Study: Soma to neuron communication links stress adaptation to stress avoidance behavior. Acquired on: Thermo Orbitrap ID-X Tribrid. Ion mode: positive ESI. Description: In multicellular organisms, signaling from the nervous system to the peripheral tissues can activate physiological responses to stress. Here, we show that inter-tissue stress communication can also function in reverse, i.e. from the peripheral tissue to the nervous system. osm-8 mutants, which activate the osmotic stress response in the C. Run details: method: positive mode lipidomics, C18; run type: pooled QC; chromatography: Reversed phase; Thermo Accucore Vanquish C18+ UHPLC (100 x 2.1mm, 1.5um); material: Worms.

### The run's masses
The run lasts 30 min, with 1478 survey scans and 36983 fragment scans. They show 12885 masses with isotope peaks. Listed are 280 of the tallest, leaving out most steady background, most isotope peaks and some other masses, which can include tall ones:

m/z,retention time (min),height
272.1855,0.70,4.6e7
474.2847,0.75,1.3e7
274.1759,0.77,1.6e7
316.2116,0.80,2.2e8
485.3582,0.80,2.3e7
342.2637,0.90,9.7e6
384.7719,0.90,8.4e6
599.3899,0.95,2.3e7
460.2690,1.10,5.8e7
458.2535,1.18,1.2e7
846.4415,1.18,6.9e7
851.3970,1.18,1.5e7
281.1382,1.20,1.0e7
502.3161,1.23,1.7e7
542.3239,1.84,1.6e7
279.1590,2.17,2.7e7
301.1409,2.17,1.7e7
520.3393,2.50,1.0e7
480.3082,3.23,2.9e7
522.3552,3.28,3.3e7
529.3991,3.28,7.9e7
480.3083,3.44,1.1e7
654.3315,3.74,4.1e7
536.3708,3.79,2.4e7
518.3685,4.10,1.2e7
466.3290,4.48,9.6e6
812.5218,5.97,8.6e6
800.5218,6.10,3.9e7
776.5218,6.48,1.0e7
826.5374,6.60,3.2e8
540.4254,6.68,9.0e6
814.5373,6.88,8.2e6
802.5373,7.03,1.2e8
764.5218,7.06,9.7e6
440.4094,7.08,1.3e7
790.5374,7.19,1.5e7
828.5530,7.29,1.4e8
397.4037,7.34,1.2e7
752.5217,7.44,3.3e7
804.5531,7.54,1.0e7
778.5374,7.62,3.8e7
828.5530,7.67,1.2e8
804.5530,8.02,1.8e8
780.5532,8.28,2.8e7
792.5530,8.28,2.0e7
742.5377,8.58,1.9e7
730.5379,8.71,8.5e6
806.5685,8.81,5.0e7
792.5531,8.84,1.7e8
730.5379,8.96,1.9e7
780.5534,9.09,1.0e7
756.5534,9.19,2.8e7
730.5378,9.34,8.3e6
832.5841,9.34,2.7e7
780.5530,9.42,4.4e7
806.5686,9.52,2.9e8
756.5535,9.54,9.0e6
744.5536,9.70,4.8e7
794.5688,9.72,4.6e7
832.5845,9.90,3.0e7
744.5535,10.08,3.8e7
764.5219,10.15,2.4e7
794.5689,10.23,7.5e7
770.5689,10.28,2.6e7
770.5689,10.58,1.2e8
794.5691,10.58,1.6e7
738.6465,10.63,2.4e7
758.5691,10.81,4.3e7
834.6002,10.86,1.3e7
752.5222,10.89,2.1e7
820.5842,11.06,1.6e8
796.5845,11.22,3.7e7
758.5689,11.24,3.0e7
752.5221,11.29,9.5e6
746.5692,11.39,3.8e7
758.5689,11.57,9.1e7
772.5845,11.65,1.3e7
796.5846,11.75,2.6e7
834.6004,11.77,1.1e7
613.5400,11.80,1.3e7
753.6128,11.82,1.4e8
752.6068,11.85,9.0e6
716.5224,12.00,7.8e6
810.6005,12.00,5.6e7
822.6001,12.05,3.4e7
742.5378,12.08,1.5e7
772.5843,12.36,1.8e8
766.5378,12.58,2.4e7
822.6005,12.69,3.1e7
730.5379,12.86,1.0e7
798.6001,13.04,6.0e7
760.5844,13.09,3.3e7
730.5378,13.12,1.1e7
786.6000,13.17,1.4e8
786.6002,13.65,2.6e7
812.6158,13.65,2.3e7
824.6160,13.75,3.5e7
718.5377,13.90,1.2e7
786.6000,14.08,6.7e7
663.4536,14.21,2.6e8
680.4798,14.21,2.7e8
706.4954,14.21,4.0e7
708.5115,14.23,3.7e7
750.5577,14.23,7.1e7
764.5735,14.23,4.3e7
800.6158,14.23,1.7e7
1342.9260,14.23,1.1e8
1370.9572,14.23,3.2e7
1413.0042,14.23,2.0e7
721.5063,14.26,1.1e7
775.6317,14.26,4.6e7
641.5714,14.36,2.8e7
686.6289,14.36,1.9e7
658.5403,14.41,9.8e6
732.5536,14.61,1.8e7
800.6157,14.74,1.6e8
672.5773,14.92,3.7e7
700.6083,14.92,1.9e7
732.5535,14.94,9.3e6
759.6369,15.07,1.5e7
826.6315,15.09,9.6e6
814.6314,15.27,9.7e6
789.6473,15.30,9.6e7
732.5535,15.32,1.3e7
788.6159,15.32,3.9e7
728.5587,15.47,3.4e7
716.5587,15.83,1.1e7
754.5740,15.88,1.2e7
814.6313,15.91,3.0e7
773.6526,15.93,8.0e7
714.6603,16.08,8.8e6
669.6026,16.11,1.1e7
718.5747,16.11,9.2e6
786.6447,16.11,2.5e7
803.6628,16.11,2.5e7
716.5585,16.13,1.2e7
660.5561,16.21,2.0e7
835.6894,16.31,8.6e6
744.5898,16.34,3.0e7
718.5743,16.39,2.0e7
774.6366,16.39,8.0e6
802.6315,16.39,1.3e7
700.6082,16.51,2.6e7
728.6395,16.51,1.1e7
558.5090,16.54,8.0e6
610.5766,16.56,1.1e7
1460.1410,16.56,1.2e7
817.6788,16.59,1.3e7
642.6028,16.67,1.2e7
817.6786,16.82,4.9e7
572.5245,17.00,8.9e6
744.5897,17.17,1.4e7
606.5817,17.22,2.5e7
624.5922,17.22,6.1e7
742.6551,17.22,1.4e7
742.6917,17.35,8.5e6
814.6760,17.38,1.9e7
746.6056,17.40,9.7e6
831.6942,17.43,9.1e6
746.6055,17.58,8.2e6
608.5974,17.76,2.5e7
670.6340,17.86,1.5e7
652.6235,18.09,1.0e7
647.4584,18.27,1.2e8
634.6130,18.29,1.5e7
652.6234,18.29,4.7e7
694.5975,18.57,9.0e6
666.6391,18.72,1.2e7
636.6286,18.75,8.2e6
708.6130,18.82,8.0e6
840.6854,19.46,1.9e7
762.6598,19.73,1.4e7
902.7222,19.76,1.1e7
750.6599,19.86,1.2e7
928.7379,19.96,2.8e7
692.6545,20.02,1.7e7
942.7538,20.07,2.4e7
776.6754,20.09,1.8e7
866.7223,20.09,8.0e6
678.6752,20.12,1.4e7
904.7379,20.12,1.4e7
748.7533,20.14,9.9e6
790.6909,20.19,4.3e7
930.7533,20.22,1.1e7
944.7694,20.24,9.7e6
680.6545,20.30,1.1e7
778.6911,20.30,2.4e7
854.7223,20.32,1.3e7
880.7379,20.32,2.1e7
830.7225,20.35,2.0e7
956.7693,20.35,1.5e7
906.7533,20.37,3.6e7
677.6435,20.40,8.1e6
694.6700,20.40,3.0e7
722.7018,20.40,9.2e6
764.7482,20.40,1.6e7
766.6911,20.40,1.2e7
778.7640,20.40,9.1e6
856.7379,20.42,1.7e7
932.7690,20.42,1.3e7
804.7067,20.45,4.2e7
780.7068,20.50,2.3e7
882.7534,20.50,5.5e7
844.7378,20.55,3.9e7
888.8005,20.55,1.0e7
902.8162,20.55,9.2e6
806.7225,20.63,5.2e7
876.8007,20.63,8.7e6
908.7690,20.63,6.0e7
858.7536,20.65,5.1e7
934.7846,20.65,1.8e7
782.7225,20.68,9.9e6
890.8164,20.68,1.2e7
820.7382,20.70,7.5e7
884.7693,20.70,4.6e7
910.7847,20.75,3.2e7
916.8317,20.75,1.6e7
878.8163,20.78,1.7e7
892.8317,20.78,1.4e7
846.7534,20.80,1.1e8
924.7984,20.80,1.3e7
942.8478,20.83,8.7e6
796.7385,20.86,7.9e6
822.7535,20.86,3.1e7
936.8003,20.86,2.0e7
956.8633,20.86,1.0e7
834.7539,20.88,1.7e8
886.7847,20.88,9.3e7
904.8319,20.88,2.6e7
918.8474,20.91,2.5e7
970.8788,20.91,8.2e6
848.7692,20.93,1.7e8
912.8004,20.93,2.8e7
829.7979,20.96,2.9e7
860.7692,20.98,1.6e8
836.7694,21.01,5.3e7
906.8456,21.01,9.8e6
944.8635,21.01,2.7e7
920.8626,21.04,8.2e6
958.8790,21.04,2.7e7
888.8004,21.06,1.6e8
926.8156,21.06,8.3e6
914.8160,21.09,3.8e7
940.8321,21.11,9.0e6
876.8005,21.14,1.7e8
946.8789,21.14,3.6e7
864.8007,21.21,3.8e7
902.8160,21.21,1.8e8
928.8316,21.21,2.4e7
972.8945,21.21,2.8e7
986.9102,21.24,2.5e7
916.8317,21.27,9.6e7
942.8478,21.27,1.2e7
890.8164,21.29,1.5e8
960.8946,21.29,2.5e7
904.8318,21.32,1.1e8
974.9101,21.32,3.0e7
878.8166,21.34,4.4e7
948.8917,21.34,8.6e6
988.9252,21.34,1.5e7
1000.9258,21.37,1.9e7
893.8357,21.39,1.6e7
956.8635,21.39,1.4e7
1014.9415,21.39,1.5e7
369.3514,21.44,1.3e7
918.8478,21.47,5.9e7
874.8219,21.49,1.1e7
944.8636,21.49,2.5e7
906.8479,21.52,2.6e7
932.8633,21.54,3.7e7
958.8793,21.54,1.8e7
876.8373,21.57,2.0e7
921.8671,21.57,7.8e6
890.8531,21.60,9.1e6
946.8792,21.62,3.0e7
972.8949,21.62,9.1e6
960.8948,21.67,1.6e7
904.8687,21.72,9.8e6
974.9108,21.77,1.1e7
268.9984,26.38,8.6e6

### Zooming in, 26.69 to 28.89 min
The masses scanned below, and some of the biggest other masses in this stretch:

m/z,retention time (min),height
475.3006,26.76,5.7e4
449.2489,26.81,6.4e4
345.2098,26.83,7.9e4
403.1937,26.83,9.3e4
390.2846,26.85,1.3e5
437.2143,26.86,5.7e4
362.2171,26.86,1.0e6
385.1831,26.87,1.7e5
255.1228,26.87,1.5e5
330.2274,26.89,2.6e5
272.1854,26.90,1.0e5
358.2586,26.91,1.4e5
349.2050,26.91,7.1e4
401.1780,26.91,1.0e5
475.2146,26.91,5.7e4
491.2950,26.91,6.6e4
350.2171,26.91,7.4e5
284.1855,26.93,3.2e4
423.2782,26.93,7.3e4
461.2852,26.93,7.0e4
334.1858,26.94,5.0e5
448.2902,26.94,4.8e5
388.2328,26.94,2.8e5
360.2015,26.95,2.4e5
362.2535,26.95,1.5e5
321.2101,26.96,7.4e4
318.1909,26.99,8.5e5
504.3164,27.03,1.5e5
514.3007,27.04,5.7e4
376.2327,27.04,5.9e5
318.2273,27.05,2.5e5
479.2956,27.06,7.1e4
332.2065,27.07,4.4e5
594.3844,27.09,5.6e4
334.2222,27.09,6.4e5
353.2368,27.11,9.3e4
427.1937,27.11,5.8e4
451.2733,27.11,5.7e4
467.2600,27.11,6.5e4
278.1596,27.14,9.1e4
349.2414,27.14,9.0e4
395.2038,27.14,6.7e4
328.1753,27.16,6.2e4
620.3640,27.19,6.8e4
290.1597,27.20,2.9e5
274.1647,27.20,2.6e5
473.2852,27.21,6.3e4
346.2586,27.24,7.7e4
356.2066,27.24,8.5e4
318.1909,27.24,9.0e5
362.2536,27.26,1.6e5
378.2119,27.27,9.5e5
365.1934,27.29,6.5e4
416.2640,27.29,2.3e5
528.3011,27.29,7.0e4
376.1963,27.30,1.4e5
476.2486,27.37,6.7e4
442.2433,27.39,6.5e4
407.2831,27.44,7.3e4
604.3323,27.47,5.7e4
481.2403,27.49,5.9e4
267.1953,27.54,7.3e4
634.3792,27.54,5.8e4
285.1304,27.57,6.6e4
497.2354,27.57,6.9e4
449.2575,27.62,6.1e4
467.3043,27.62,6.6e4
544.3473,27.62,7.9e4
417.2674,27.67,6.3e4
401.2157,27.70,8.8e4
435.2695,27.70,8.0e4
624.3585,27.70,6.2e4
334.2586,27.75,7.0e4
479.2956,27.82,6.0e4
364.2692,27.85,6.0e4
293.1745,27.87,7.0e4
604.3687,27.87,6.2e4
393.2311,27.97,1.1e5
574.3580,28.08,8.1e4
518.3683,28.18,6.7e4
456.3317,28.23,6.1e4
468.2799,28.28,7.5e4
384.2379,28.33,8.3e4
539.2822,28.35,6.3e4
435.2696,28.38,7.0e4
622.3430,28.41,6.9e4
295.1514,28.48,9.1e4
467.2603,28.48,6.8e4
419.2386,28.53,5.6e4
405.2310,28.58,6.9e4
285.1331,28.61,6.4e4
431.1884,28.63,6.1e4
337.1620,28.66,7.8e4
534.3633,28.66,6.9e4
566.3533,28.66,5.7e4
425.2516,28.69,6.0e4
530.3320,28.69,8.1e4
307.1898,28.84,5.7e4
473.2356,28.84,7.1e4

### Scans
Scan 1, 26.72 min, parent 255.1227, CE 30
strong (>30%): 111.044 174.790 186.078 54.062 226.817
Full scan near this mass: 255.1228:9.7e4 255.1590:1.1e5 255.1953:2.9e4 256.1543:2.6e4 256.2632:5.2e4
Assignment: Tentative composition C13H19O5+. Another ion of the same compound would help confirm this. Much of the strong signal is not assigned to this ion. The spectrum may be mixed.

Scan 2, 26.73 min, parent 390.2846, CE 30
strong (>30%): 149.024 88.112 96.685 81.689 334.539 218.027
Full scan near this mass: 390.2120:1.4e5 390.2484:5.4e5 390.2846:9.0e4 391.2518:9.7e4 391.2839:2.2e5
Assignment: Tentative composition C20H40NO6+. Another ion of the same compound would help confirm this. The spectrum may be mixed.
Fragment ions: 88.112 = C5H14N+; 149.024 = C8H5O3+

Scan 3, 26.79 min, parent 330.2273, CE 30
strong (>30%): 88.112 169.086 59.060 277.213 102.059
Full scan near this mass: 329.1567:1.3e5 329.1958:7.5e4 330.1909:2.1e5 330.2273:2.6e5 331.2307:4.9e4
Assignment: Ion formula C17H32NO5+; adduct and structure open.
Fragment ions: 88.112 = C5H14N+; 169.086 = C9H13O3+

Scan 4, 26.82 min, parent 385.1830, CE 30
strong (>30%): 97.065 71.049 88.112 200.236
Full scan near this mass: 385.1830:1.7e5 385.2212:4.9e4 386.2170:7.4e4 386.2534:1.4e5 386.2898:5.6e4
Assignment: C17H30NaO8+; most likely C17H30O8 as [M+Na]+. No structure assigned. Another ion of the same compound would help confirm this.
Fragment ions: 71.049 = C4H7O+; 97.065 = C6H9O+

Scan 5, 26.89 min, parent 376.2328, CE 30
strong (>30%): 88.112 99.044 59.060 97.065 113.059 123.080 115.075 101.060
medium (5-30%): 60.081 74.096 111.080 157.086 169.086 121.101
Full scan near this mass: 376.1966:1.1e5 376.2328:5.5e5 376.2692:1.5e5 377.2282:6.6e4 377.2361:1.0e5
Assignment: Tentative composition C18H34NO7+.
Fragment ions: 97.065 = C6H9O+; 99.044 = C5H7O2+; 101.060 = C5H9O2+; 111.080 = C7H11O+; 113.059 = C6H9O2+; 115.075 = C6H11O2+; 121.101 = C9H13+; 123.080 = C8H11O+; 157.086 = C8H13O3+; 169.086 = C9H13O3+

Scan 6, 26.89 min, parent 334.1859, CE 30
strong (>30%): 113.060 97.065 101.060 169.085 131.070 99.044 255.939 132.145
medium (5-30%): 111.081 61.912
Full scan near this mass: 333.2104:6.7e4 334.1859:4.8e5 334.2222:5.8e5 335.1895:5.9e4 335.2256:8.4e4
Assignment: C15H28NO7+; most likely C15H24O7 as [M+NH4]+. No structure assigned. The spectrum may be mixed.
Fragment ions: 97.065 = C6H9O+; 99.044 = C5H7O2+; 101.060 = C5H9O2+; 111.081 = C7H11O+; 113.060 = C6H9O2+; 131.070 = C6H11O3+; 169.085 = C9H13O3+

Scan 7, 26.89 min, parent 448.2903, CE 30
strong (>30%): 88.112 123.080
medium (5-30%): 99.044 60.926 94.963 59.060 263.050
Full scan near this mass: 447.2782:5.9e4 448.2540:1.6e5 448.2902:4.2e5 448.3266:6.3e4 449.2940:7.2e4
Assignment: Ion formula C22H42NO8+; adduct and structure open. A better scan would help confirm this.
Fragment ions: 99.044 = C5H7O2+; 123.080 = C8H11O+

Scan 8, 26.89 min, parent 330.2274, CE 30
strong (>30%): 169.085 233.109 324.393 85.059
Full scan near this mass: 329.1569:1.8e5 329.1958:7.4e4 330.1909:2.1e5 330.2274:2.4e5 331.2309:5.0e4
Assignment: Tentative composition C17H32NO5+. Much of the strong signal is not assigned to this ion. The spectrum may be mixed.

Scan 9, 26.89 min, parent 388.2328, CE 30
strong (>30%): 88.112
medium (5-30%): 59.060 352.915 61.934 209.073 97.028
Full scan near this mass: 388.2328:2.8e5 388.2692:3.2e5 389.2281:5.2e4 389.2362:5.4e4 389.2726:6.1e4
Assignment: Tentative composition C19H34NO7+. A better scan would help confirm this. The spectrum may be mixed.
Fragment ions: 88.112 = C5H14N+; 97.028 = C5H5O2+

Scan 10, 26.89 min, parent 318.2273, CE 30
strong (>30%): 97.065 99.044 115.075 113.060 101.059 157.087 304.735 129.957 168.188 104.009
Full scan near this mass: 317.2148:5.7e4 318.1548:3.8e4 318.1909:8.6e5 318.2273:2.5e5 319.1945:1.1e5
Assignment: Tentative composition C16H32NO5+. The spectrum may be mixed.
Fragment ions: 97.065 = C6H9O+; 99.044 = C5H7O2+; 101.059 = C5H9O2+; 113.060 = C6H9O2+; 115.075 = C6H11O2+

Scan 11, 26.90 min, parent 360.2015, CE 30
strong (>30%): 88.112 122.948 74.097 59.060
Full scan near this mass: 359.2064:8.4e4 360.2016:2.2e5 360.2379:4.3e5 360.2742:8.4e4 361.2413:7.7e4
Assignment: Tentative composition C17H30NO7+. A better scan would help confirm this. The spectrum may be mixed.
Fragment ions: 74.097 = C4H12N+; 88.112 = C5H14N+

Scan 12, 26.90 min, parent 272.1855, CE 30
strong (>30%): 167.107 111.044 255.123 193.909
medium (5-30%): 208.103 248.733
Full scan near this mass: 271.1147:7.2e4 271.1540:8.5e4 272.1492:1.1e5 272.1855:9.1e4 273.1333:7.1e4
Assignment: Ion formula C14H26NO4+; adduct and structure open. A better scan would help confirm this. The spectrum may be mixed.
Fragment ions: 111.044 = C6H7O2+; 167.107 = C10H15O2+

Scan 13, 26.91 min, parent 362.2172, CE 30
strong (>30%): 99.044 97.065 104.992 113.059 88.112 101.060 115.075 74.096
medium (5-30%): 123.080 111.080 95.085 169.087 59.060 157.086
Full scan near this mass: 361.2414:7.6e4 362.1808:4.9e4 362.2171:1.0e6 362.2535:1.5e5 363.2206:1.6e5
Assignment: Tentative composition C17H32NO7+.
Fragment ions: 95.085 = C7H11+; 97.065 = C6H9O+; 99.044 = C5H7O2+; 101.060 = C5H9O2+; 111.080 = C7H11O+; 113.059 = C6H9O2+; 115.075 = C6H11O2+; 123.080 = C8H11O+; 157.086 = C8H13O3+

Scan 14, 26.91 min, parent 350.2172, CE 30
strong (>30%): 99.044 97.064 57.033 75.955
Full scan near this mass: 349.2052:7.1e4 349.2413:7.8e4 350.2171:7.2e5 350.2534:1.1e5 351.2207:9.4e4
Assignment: Ion formula C16H32NO7+; adduct and structure open.
Fragment ions: 57.033 = C3H5O+; 97.064 = C6H9O+; 99.044 = C5H7O2+

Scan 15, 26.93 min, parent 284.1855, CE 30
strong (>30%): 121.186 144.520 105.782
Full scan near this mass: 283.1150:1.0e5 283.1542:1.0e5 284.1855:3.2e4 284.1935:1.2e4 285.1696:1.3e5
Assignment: Ion formula C15H26NO4+; adduct and structure open. Another ion of the same compound would help confirm this. Much of the strong signal is not assigned to this ion. The spectrum may be mixed.

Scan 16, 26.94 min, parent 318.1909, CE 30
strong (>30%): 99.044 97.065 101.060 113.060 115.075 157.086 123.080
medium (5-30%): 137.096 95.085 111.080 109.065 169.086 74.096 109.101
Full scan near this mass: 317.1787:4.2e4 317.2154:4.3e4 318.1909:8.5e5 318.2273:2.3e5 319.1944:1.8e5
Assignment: Ion formula C15H28NO6+; adduct and structure open.
Fragment ions: 95.085 = C7H11+; 97.065 = C6H9O+; 99.044 = C5H7O2+; 101.060 = C5H9O2+; 109.065 = C7H9O+; 109.101 = C8H13+; 111.080 = C7H11O+; 113.060 = C6H9O2+; 115.075 = C6H11O2+; 123.080 = C8H11O+; 137.096 = C9H13O+; 157.086 = C8H13O3+; 169.086 = C9H13O3+

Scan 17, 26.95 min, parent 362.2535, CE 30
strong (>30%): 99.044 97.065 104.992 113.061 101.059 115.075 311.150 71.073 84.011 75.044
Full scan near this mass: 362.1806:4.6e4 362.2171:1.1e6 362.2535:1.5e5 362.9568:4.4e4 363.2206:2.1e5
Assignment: Ion formula C18H36NO6+; adduct and structure open.
Fragment ions: 75.044 = C3H7O2+; 97.065 = C6H9O+; 99.044 = C5H7O2+; 101.059 = C5H9O2+; 115.075 = C6H11O2+

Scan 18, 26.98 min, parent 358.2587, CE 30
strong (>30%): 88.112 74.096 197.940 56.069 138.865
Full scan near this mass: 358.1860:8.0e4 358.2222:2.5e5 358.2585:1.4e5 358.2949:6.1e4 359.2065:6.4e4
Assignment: Ion formula C19H36NO5+; adduct and structure open.
Fragment ions: 74.096 = C4H12N+; 88.112 = C5H14N+

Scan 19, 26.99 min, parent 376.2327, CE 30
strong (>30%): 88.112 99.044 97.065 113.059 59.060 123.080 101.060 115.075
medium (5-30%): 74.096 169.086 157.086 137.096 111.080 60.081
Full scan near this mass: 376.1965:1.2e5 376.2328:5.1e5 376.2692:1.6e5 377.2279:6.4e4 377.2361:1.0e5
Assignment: Tentative composition C18H34NO7+.
Fragment ions: 97.065 = C6H9O+; 99.044 = C5H7O2+; 101.060 = C5H9O2+; 111.080 = C7H11O+; 113.059 = C6H9O2+; 115.075 = C6H11O2+; 123.080 = C8H11O+; 137.096 = C9H13O+; 157.086 = C8H13O3+; 169.086 = C9H13O3+

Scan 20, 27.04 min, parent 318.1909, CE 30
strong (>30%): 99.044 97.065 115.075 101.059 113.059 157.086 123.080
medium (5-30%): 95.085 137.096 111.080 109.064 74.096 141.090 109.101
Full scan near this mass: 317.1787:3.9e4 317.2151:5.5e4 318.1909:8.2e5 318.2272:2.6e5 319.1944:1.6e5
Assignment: Ion formula C15H28NO6+; adduct and structure open.
Fragment ions: 95.085 = C7H11+; 97.065 = C6H9O+; 99.044 = C5H7O2+; 101.059 = C5H9O2+; 109.064 = C7H9O+; 109.101 = C8H13+; 111.080 = C7H11O+; 113.059 = C6H9O2+; 115.075 = C6H11O2+; 123.080 = C8H11O+; 137.096 = C9H13O+; 141.090 = C8H13O2+; 157.086 = C8H13O3+

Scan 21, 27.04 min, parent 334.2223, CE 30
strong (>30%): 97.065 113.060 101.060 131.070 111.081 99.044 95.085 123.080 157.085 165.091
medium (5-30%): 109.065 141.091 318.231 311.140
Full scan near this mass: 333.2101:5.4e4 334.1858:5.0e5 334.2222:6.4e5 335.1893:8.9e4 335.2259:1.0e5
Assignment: Ion formula C16H32NO6+; adduct and structure open.
Fragment ions: 95.085 = C7H11+; 97.065 = C6H9O+; 99.044 = C5H7O2+; 101.060 = C5H9O2+; 109.065 = C7H9O+; 111.081 = C7H11O+; 113.060 = C6H9O2+; 123.080 = C8H11O+; 131.070 = C6H11O3+; 141.091 = C8H13O2+; 157.085 = C8H13O3+; 165.091 = C10H13O2+

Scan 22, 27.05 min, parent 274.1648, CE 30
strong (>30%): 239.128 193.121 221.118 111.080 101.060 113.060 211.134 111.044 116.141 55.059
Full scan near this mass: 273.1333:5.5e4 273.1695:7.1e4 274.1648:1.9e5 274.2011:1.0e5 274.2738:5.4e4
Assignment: C13H24NO5+; most likely C13H20O5 as [M+NH4]+. No structure assigned.
Candidates for C13H20O5 [M+NH4]+, with the chance of each: CC1CC(C)(C2OC(=O)C(C)C(O)C2C)OC1=O, p=0.19; CC(=O)C1(C)CC2(O)CC(C)(C(C)=O)OC2(C)O1, p=0.08; something else, p=0.73
Fragment ions: 101.060 = C5H9O2+; 111.044 = C6H7O2+; 111.080 = C7H11O+; 113.060 = C6H9O2+; 193.121 = C12H17O2+; 239.128 = C13H19O4+

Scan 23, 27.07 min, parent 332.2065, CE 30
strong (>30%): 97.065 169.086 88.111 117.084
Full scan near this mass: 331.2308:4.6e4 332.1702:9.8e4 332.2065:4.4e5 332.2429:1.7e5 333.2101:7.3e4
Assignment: Ion formula C16H30NO6+; adduct and structure open.
Fragment ions: 88.111 = C5H14N+; 97.065 = C6H9O+; 169.086 = C9H13O3+

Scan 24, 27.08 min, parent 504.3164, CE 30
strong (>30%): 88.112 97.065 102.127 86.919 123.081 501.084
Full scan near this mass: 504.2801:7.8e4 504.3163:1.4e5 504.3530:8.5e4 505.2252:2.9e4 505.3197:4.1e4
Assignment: Tentative composition C25H46NO9+. The spectrum may be mixed.
Candidates for C25H45NO9 [M+H]+, with the chance of each: Pederin, C=C1CC(OC)(C(O)C(=O)NC(OC)C2CC(O)C(C)(C)C(CC(COC)OC)O2)OC(C)C1C, p=0.20; something else, p=0.80
Fragment ions: 88.112 = C5H14N+; 97.065 = C6H9O+; 102.127 = C6H16N+; 123.081 = C8H11O+

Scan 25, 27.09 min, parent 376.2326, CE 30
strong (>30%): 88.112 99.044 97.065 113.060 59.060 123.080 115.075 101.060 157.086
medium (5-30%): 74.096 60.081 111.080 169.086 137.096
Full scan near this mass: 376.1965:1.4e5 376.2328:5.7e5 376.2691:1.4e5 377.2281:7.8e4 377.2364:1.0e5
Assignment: Tentative composition C18H34NO7+.
Fragment ions: 97.065 = C6H9O+; 99.044 = C5H7O2+; 101.060 = C5H9O2+; 111.080 = C7H11O+; 113.060 = C6H9O2+; 115.075 = C6H11O2+; 123.080 = C8H11O+; 137.096 = C9H13O+; 157.086 = C8H13O3+; 169.086 = C9H13O3+

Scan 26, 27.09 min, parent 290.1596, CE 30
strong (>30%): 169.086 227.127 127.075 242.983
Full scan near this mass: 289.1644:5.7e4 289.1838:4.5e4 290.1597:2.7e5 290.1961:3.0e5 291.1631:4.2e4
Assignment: Ion formula C13H24NO6+; adduct and structure open.
Fragment ions: 127.075 = C7H11O2+; 169.086 = C9H13O3+; 227.127 = C12H19O4+

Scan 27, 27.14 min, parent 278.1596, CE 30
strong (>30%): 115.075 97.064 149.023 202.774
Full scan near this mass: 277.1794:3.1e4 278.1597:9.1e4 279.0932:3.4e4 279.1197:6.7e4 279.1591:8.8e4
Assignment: Tentative composition C12H24NO6+.
Fragment ions: 97.064 = C6H9O+; 115.075 = C6H11O2+; 149.023 = C8H5O3+

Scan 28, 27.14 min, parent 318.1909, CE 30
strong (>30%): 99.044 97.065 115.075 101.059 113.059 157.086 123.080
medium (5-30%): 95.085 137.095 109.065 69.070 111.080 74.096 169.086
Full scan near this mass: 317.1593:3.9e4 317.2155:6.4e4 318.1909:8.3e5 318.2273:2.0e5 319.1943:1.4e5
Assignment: Ion formula C15H28NO6+; adduct and structure open.
Fragment ions: 69.070 = C5H9+; 95.085 = C7H11+; 97.065 = C6H9O+; 99.044 = C5H7O2+; 101.059 = C5H9O2+; 109.065 = C7H9O+; 111.080 = C7H11O+; 113.059 = C6H9O2+; 115.075 = C6H11O2+; 123.080 = C8H11O+; 137.095 = C9H13O+; 157.086 = C8H13O3+; 169.086 = C9H13O3+

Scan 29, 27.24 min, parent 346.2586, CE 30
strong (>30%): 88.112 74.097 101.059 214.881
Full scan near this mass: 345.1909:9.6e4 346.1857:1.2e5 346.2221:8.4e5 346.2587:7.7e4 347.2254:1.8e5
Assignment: Ion formula C18H36NO5+; adduct and structure open.
Fragment ions: 74.097 = C4H12N+; 88.112 = C5H14N+; 101.059 = C5H9O2+

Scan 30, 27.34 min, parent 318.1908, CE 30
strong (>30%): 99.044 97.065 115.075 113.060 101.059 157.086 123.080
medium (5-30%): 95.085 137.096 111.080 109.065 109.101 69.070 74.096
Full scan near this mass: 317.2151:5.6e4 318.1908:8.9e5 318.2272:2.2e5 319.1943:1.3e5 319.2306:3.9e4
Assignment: Ion formula C15H28NO6+; adduct and structure open.
Fragment ions: 69.070 = C5H9+; 95.085 = C7H11+; 97.065 = C6H9O+; 99.044 = C5H7O2+; 101.059 = C5H9O2+; 109.065 = C7H9O+; 109.101 = C8H13+; 111.080 = C7H11O+; 113.060 = C6H9O2+; 115.075 = C6H11O2+; 123.080 = C8H11O+; 137.096 = C9H13O+; 157.086 = C8H13O3+

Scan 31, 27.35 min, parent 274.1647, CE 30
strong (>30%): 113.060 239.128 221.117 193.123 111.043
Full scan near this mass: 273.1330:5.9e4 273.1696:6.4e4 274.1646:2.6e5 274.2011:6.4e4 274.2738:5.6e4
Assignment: Ion formula C13H24NO5+; adduct and structure open.
Fragment ions: 111.043 = C6H7O2+; 113.060 = C6H9O2+; 221.117 = C13H17O3+; 239.128 = C13H19O4+

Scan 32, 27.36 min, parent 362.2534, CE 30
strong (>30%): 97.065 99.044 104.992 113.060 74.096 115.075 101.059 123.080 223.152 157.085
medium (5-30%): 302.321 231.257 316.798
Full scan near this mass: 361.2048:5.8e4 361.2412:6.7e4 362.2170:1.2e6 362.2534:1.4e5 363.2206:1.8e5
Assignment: Ion formula C18H36NO6+; adduct and structure open.
Fragment ions: 74.096 = C4H12N+; 97.065 = C6H9O+; 99.044 = C5H7O2+; 101.059 = C5H9O2+; 113.060 = C6H9O2+; 115.075 = C6H11O2+; 123.080 = C8H11O+; 157.085 = C8H13O3+

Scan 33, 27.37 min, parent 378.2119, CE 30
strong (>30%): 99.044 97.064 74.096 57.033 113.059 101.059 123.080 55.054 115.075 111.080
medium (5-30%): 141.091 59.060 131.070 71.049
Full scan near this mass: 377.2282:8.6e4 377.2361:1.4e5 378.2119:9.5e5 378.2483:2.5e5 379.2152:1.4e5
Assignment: Ion formula C17H32NO8+; adduct and structure open.
Fragment ions: 55.054 = C4H7+; 57.033 = C3H5O+; 71.049 = C4H7O+; 97.064 = C6H9O+; 99.044 = C5H7O2+; 101.059 = C5H9O2+; 111.080 = C7H11O+; 113.059 = C6H9O2+; 115.075 = C6H11O2+; 123.080 = C8H11O+; 131.070 = C6H11O3+; 141.091 = C8H13O2+

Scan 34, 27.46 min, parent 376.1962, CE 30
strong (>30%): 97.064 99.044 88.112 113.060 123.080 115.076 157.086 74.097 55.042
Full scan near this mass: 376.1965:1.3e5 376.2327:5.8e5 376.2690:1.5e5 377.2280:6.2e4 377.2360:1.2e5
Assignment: Tentative composition C17H30NO8+. The spectrum may be mixed.
Fragment ions: 74.097 = C4H12N+; 88.112 = C5H14N+; 97.064 = C6H9O+; 99.044 = C5H7O2+; 113.060 = C6H9O2+; 115.076 = C6H11O2+; 123.080 = C8H11O+; 157.086 = C8H13O3+

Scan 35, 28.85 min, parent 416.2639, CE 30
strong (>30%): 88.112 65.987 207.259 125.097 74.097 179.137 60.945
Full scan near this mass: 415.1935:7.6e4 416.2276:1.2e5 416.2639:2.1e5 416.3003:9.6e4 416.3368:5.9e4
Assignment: Tentative composition C21H38NO7+. Another ion of the same compound would help confirm this. The spectrum may be mixed.

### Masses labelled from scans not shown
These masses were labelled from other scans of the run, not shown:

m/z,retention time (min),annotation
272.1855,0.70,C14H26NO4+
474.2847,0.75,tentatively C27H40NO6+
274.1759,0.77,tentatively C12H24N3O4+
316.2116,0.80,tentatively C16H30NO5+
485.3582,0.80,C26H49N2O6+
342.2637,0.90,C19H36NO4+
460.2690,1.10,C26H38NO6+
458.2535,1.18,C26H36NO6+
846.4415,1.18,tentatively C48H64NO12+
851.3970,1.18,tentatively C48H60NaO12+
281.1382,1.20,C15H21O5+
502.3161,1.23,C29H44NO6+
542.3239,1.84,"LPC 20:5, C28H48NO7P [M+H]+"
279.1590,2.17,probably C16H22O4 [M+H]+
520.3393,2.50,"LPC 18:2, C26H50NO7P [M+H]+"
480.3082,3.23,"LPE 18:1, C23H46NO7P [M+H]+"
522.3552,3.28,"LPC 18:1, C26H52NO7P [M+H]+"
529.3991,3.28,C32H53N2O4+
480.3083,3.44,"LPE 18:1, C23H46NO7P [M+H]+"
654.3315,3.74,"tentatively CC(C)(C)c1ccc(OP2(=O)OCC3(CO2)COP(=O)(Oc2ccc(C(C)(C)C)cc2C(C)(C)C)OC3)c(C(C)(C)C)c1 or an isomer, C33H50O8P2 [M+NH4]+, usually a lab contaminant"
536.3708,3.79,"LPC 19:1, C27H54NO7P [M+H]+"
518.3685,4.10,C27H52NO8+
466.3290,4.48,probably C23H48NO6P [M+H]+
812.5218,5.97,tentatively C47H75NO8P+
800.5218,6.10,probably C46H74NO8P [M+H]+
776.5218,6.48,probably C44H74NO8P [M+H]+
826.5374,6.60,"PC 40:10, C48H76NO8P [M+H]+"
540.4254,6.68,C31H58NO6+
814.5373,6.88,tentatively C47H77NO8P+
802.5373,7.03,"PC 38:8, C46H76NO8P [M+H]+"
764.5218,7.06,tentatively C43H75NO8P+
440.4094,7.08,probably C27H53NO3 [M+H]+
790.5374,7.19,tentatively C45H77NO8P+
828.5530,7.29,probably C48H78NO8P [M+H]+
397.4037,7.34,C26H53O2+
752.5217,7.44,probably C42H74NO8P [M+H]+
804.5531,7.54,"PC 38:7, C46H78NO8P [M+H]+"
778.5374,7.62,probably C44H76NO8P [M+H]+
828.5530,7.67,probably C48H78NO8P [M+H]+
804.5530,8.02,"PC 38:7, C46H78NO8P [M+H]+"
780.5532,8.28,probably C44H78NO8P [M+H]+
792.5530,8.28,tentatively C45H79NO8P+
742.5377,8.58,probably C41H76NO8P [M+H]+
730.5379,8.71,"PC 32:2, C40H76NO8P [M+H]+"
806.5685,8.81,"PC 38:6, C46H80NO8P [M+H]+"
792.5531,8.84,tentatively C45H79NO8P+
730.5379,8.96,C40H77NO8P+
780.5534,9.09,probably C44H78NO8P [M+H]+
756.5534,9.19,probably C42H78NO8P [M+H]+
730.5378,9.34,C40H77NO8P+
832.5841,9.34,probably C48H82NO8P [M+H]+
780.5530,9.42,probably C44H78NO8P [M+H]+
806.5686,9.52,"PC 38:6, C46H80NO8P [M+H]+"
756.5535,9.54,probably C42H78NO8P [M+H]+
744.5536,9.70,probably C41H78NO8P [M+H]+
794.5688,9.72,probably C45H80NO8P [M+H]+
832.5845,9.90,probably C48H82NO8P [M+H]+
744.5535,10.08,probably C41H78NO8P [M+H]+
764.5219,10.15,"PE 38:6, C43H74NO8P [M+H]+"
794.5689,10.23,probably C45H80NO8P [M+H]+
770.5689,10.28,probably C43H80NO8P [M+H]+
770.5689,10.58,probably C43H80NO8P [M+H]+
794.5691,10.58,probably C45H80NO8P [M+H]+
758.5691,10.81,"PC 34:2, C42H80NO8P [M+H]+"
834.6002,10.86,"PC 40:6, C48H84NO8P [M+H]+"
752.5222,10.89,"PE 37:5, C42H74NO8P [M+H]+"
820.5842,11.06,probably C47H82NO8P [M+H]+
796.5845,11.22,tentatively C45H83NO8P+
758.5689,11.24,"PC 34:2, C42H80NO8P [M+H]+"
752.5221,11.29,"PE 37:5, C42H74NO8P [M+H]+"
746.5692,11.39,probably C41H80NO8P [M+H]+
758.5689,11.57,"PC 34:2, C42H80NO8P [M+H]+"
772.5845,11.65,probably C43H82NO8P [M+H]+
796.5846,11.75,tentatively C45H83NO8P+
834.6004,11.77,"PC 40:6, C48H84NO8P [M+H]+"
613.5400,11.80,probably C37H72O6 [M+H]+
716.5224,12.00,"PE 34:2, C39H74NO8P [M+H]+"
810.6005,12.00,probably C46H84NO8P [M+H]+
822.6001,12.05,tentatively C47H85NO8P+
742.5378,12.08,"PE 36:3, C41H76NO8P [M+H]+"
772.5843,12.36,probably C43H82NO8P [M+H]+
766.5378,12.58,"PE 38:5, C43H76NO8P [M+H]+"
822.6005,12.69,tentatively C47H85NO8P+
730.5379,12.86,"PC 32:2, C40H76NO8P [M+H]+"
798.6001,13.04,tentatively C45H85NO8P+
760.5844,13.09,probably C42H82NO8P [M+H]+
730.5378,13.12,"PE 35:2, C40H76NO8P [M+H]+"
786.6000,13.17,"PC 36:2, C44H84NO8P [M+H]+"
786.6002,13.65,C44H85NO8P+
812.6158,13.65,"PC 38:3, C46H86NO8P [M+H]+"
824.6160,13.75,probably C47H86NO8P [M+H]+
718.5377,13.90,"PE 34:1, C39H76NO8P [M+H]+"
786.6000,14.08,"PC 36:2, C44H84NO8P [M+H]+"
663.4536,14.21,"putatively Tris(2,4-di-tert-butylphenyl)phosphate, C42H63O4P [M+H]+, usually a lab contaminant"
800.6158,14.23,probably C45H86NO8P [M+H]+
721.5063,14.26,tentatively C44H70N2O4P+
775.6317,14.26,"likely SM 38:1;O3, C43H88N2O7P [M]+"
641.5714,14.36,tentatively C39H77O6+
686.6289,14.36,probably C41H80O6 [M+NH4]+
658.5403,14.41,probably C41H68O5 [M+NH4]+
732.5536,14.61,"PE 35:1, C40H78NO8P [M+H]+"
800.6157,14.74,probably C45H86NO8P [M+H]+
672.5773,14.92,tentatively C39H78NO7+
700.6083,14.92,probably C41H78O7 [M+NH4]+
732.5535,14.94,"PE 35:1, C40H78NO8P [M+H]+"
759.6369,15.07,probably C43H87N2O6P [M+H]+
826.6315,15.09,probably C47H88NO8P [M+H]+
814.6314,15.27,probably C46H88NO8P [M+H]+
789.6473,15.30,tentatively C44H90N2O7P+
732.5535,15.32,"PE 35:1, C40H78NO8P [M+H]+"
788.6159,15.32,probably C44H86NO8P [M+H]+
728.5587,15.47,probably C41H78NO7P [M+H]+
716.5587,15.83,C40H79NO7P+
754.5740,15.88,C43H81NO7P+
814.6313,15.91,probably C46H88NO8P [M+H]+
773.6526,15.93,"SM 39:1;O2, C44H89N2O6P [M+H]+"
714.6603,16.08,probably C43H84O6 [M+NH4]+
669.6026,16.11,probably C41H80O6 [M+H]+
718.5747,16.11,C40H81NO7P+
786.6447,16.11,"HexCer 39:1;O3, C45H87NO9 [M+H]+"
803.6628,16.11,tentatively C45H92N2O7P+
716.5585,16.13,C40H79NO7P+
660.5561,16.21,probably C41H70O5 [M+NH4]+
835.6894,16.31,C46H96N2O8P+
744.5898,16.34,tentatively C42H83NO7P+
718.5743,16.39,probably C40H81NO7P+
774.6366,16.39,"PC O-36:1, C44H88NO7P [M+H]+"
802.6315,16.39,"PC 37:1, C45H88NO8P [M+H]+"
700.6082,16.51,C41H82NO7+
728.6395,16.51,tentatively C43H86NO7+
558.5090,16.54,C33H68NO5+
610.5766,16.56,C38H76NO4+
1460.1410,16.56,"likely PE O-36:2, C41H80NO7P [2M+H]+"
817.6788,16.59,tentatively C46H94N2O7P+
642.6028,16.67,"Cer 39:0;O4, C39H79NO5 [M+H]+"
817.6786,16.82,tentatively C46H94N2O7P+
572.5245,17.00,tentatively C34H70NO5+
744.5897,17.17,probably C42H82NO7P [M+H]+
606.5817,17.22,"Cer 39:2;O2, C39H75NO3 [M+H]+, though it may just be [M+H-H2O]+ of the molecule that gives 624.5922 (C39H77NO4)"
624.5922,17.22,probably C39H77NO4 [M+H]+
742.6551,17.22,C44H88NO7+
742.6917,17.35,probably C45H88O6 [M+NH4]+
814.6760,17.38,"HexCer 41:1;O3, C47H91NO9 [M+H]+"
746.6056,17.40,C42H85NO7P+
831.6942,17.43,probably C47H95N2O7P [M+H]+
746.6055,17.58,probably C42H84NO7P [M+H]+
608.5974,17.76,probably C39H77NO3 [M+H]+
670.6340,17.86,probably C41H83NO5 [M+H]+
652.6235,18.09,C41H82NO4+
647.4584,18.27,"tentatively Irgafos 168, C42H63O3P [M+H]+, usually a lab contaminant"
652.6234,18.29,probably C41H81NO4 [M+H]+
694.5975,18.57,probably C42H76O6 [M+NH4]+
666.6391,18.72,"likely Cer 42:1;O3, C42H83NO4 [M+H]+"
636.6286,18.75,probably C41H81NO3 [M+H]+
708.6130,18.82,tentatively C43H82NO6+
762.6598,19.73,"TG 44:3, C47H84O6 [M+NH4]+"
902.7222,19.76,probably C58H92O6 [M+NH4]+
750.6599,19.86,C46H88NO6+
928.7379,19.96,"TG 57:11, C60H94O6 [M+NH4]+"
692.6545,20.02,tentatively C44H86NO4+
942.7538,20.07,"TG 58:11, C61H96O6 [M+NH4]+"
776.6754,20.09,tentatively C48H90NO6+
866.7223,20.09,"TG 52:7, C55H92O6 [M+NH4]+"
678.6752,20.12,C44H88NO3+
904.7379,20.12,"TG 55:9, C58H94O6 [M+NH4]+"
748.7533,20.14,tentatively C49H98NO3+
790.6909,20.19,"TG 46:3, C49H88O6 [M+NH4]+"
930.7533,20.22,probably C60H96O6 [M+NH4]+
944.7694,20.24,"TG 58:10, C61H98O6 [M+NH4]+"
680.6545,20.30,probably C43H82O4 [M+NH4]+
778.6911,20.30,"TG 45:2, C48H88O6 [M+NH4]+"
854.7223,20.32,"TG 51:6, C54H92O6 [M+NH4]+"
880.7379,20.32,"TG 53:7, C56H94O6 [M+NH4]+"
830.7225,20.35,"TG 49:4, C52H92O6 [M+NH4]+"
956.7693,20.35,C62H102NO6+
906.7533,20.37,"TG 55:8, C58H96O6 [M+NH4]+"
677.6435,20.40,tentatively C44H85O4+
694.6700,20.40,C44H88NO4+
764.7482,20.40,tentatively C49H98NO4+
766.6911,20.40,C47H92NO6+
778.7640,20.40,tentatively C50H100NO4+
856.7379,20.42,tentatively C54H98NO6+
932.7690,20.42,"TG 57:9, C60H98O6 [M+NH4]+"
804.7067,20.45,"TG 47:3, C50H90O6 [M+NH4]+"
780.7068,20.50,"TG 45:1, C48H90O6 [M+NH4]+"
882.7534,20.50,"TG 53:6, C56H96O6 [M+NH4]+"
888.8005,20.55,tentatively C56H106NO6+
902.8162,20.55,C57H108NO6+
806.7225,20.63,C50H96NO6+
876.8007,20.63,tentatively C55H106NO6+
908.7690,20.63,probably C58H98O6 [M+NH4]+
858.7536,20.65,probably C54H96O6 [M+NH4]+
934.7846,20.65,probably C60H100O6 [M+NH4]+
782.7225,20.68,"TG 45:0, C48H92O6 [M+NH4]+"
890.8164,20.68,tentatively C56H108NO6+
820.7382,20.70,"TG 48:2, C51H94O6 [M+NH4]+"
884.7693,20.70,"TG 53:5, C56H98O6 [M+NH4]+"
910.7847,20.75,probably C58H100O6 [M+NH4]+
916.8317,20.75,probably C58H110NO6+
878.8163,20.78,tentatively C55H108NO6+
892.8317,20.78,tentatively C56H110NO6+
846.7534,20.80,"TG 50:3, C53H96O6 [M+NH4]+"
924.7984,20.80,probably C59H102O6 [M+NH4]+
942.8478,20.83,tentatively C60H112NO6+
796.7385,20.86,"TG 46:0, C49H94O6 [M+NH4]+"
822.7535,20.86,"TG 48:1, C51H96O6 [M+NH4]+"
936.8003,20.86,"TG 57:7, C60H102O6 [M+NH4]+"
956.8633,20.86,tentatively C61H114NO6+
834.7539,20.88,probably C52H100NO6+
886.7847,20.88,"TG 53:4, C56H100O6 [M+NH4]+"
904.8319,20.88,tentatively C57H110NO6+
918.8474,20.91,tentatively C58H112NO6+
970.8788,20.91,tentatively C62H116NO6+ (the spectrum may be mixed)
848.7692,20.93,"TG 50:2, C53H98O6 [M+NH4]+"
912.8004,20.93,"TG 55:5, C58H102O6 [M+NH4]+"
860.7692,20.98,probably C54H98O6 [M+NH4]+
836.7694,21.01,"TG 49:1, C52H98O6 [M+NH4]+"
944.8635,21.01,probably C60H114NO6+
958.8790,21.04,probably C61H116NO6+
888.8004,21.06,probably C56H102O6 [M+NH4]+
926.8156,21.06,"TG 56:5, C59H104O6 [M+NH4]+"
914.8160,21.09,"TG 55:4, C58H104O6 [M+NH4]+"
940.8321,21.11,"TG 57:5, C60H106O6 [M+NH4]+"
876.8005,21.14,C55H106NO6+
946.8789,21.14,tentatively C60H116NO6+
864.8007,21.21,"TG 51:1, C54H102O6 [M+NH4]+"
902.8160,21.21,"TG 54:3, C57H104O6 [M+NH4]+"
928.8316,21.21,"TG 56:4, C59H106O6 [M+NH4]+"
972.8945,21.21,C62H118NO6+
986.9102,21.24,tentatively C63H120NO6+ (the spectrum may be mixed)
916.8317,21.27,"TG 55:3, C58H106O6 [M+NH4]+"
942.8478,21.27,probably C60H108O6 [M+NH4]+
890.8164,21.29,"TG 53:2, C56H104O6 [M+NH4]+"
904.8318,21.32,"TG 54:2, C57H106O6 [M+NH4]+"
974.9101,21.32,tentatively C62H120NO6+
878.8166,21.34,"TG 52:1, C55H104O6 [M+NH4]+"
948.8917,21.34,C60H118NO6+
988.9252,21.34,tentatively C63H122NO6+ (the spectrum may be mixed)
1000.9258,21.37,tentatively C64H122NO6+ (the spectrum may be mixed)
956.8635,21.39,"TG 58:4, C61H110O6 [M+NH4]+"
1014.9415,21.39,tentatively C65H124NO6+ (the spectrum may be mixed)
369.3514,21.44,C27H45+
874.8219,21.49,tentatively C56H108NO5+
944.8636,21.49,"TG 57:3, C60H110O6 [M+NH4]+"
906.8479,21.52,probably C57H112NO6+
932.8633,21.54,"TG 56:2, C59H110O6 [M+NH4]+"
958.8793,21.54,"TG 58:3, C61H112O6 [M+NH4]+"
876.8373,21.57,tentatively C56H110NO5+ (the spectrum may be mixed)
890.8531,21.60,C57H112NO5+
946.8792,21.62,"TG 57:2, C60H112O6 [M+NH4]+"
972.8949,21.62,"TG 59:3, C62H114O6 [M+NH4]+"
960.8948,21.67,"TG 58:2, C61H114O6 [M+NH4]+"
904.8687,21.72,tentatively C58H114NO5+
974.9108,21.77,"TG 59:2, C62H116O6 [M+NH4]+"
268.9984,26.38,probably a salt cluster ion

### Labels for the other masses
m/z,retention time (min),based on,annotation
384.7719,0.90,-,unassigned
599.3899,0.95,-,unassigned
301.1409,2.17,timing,probably [M+Na]+ of the molecule that gives 279.1590 (C16H22O4)
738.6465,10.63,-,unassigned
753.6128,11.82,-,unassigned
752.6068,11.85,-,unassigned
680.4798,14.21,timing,"probably [M+NH4]+ of the molecule that gives 663.4536 (putatively Tris(2,4-di-tert-butylphenyl)phosphate), usually a lab contaminant"
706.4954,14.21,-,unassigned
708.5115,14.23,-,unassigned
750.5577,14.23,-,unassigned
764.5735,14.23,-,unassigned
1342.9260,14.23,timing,"probably [2M+NH4]+ of the molecule that gives 663.4536 (putatively Tris(2,4-di-tert-butylphenyl)phosphate), usually a lab contaminant"
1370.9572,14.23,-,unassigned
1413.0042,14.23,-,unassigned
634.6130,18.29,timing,probably [M+H-H2O]+ of the molecule that gives 652.6234 (C41H81NO4)
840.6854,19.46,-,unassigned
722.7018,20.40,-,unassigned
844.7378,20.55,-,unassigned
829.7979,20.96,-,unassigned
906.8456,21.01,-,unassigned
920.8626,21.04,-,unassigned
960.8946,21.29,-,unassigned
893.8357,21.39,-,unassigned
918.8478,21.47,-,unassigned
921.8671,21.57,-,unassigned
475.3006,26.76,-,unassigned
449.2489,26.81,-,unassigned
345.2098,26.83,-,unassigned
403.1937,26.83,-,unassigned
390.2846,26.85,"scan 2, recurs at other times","tentatively C20H40NO6+ (the spectrum may be mixed) (perhaps background, or a peak's tail)"
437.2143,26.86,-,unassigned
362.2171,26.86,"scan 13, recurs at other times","tentatively C17H32NO7+ (perhaps background, or a peak's tail)"
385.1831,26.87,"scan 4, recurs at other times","probably C17H30O8 [M+Na]+ (perhaps background, or a peak's tail)"
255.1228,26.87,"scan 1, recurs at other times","tentatively C13H19O5+ (the spectrum may be mixed) (perhaps background, or a peak's tail)"
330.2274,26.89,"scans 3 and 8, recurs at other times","C17H32NO5+ (perhaps background, or a peak's tail)"
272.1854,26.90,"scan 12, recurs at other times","probably C14H26NO4+ (the spectrum may be mixed) (perhaps background, or a peak's tail)"
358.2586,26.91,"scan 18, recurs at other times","C19H36NO5+ (perhaps background, or a peak's tail)"
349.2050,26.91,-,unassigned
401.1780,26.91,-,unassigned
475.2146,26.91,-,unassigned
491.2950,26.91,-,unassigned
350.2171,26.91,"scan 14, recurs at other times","C16H32NO7+ (perhaps background, or a peak's tail)"
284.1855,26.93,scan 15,probably C15H26NO4+ (the spectrum may be mixed)
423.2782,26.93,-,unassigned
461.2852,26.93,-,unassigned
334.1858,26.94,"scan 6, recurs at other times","probably C15H24O7 [M+NH4]+ (the spectrum may be mixed) (perhaps background, or a peak's tail)"
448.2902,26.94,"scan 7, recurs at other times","probably C22H42NO8+ (perhaps background, or a peak's tail)"
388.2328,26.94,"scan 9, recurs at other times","tentatively C19H34NO7+ (the spectrum may be mixed) (perhaps background, or a peak's tail)"
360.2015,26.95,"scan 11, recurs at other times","tentatively C17H30NO7+ (the spectrum may be mixed) (perhaps background, or a peak's tail)"
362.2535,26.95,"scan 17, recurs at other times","C18H36NO6+ (perhaps background, or a peak's tail)"
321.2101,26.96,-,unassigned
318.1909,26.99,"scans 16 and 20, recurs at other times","C15H28NO6+ (perhaps background, or a peak's tail)"
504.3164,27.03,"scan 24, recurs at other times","tentatively C25H46NO9+ (the spectrum may be mixed) (perhaps background, or a peak's tail)"
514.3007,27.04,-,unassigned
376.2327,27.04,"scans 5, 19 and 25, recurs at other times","tentatively C18H34NO7+ (perhaps background, or a peak's tail)"
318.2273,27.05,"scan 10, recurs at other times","tentatively C16H32NO5+ (the spectrum may be mixed) (perhaps background, or a peak's tail)"
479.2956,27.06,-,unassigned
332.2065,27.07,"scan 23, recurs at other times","C16H30NO6+ (perhaps background, or a peak's tail)"
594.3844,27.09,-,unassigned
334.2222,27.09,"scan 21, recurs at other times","C16H32NO6+ (perhaps background, or a peak's tail)"
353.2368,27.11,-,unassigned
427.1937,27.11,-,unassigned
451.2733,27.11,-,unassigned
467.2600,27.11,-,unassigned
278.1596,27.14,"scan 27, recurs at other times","tentatively C12H24NO6+ (perhaps background, or a peak's tail)"
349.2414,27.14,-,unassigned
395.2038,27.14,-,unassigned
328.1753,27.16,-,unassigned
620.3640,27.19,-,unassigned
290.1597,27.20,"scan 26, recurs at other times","C13H24NO6+ (perhaps background, or a peak's tail)"
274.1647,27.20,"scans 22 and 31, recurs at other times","probably C13H20O5 [M+NH4]+ (perhaps background, or a peak's tail)"
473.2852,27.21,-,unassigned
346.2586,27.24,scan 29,C18H36NO5+
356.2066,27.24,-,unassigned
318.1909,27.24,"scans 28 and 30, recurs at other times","C15H28NO6+ (perhaps background, or a peak's tail)"
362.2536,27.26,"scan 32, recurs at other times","C18H36NO6+ (perhaps background, or a peak's tail)"
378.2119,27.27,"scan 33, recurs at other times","C17H32NO8+ (perhaps background, or a peak's tail)"
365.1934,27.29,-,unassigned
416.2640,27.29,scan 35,tentatively C21H38NO7+ (the spectrum may be mixed)
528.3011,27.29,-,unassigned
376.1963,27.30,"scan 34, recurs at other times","tentatively C17H30NO8+ (the spectrum may be mixed) (perhaps background, or a peak's tail)"
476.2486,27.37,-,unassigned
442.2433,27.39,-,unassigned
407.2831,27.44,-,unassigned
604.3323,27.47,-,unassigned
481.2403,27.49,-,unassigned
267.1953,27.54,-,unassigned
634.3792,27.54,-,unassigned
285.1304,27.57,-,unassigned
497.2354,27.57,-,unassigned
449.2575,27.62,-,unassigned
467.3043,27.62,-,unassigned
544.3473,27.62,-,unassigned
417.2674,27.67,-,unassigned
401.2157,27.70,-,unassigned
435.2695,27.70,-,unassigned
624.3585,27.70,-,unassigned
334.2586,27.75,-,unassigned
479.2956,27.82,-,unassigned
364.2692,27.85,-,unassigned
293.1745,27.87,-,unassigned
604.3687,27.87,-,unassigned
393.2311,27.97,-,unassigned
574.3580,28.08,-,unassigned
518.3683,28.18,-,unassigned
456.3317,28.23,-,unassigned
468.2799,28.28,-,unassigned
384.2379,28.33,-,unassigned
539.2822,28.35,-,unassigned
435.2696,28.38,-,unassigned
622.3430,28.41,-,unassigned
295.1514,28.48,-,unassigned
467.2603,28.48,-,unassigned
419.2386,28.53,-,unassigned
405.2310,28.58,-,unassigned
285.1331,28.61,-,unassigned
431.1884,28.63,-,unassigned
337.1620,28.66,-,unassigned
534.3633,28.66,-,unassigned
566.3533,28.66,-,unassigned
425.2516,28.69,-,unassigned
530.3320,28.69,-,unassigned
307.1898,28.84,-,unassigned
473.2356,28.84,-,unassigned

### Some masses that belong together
- At 2.17 min, 2 masses probably come from one molecule, C16H22O4: 279.1590 [M+H]+ and 301.1409 [M+Na]+.
- At 14.21 min, 3 masses probably come from one molecule, putatively Tris(2,4-di-tert-butylphenyl)phosphate (C42H63O4P), usually a lab contaminant: 663.4536 [M+H]+, 680.4798 [M+NH4]+ and 1342.9260 [2M+NH4]+.
- At 18.29 min, 2 masses probably come from one molecule, C41H81NO4: 652.6234 [M+H]+ and 634.6130 [M+H-H2O]+.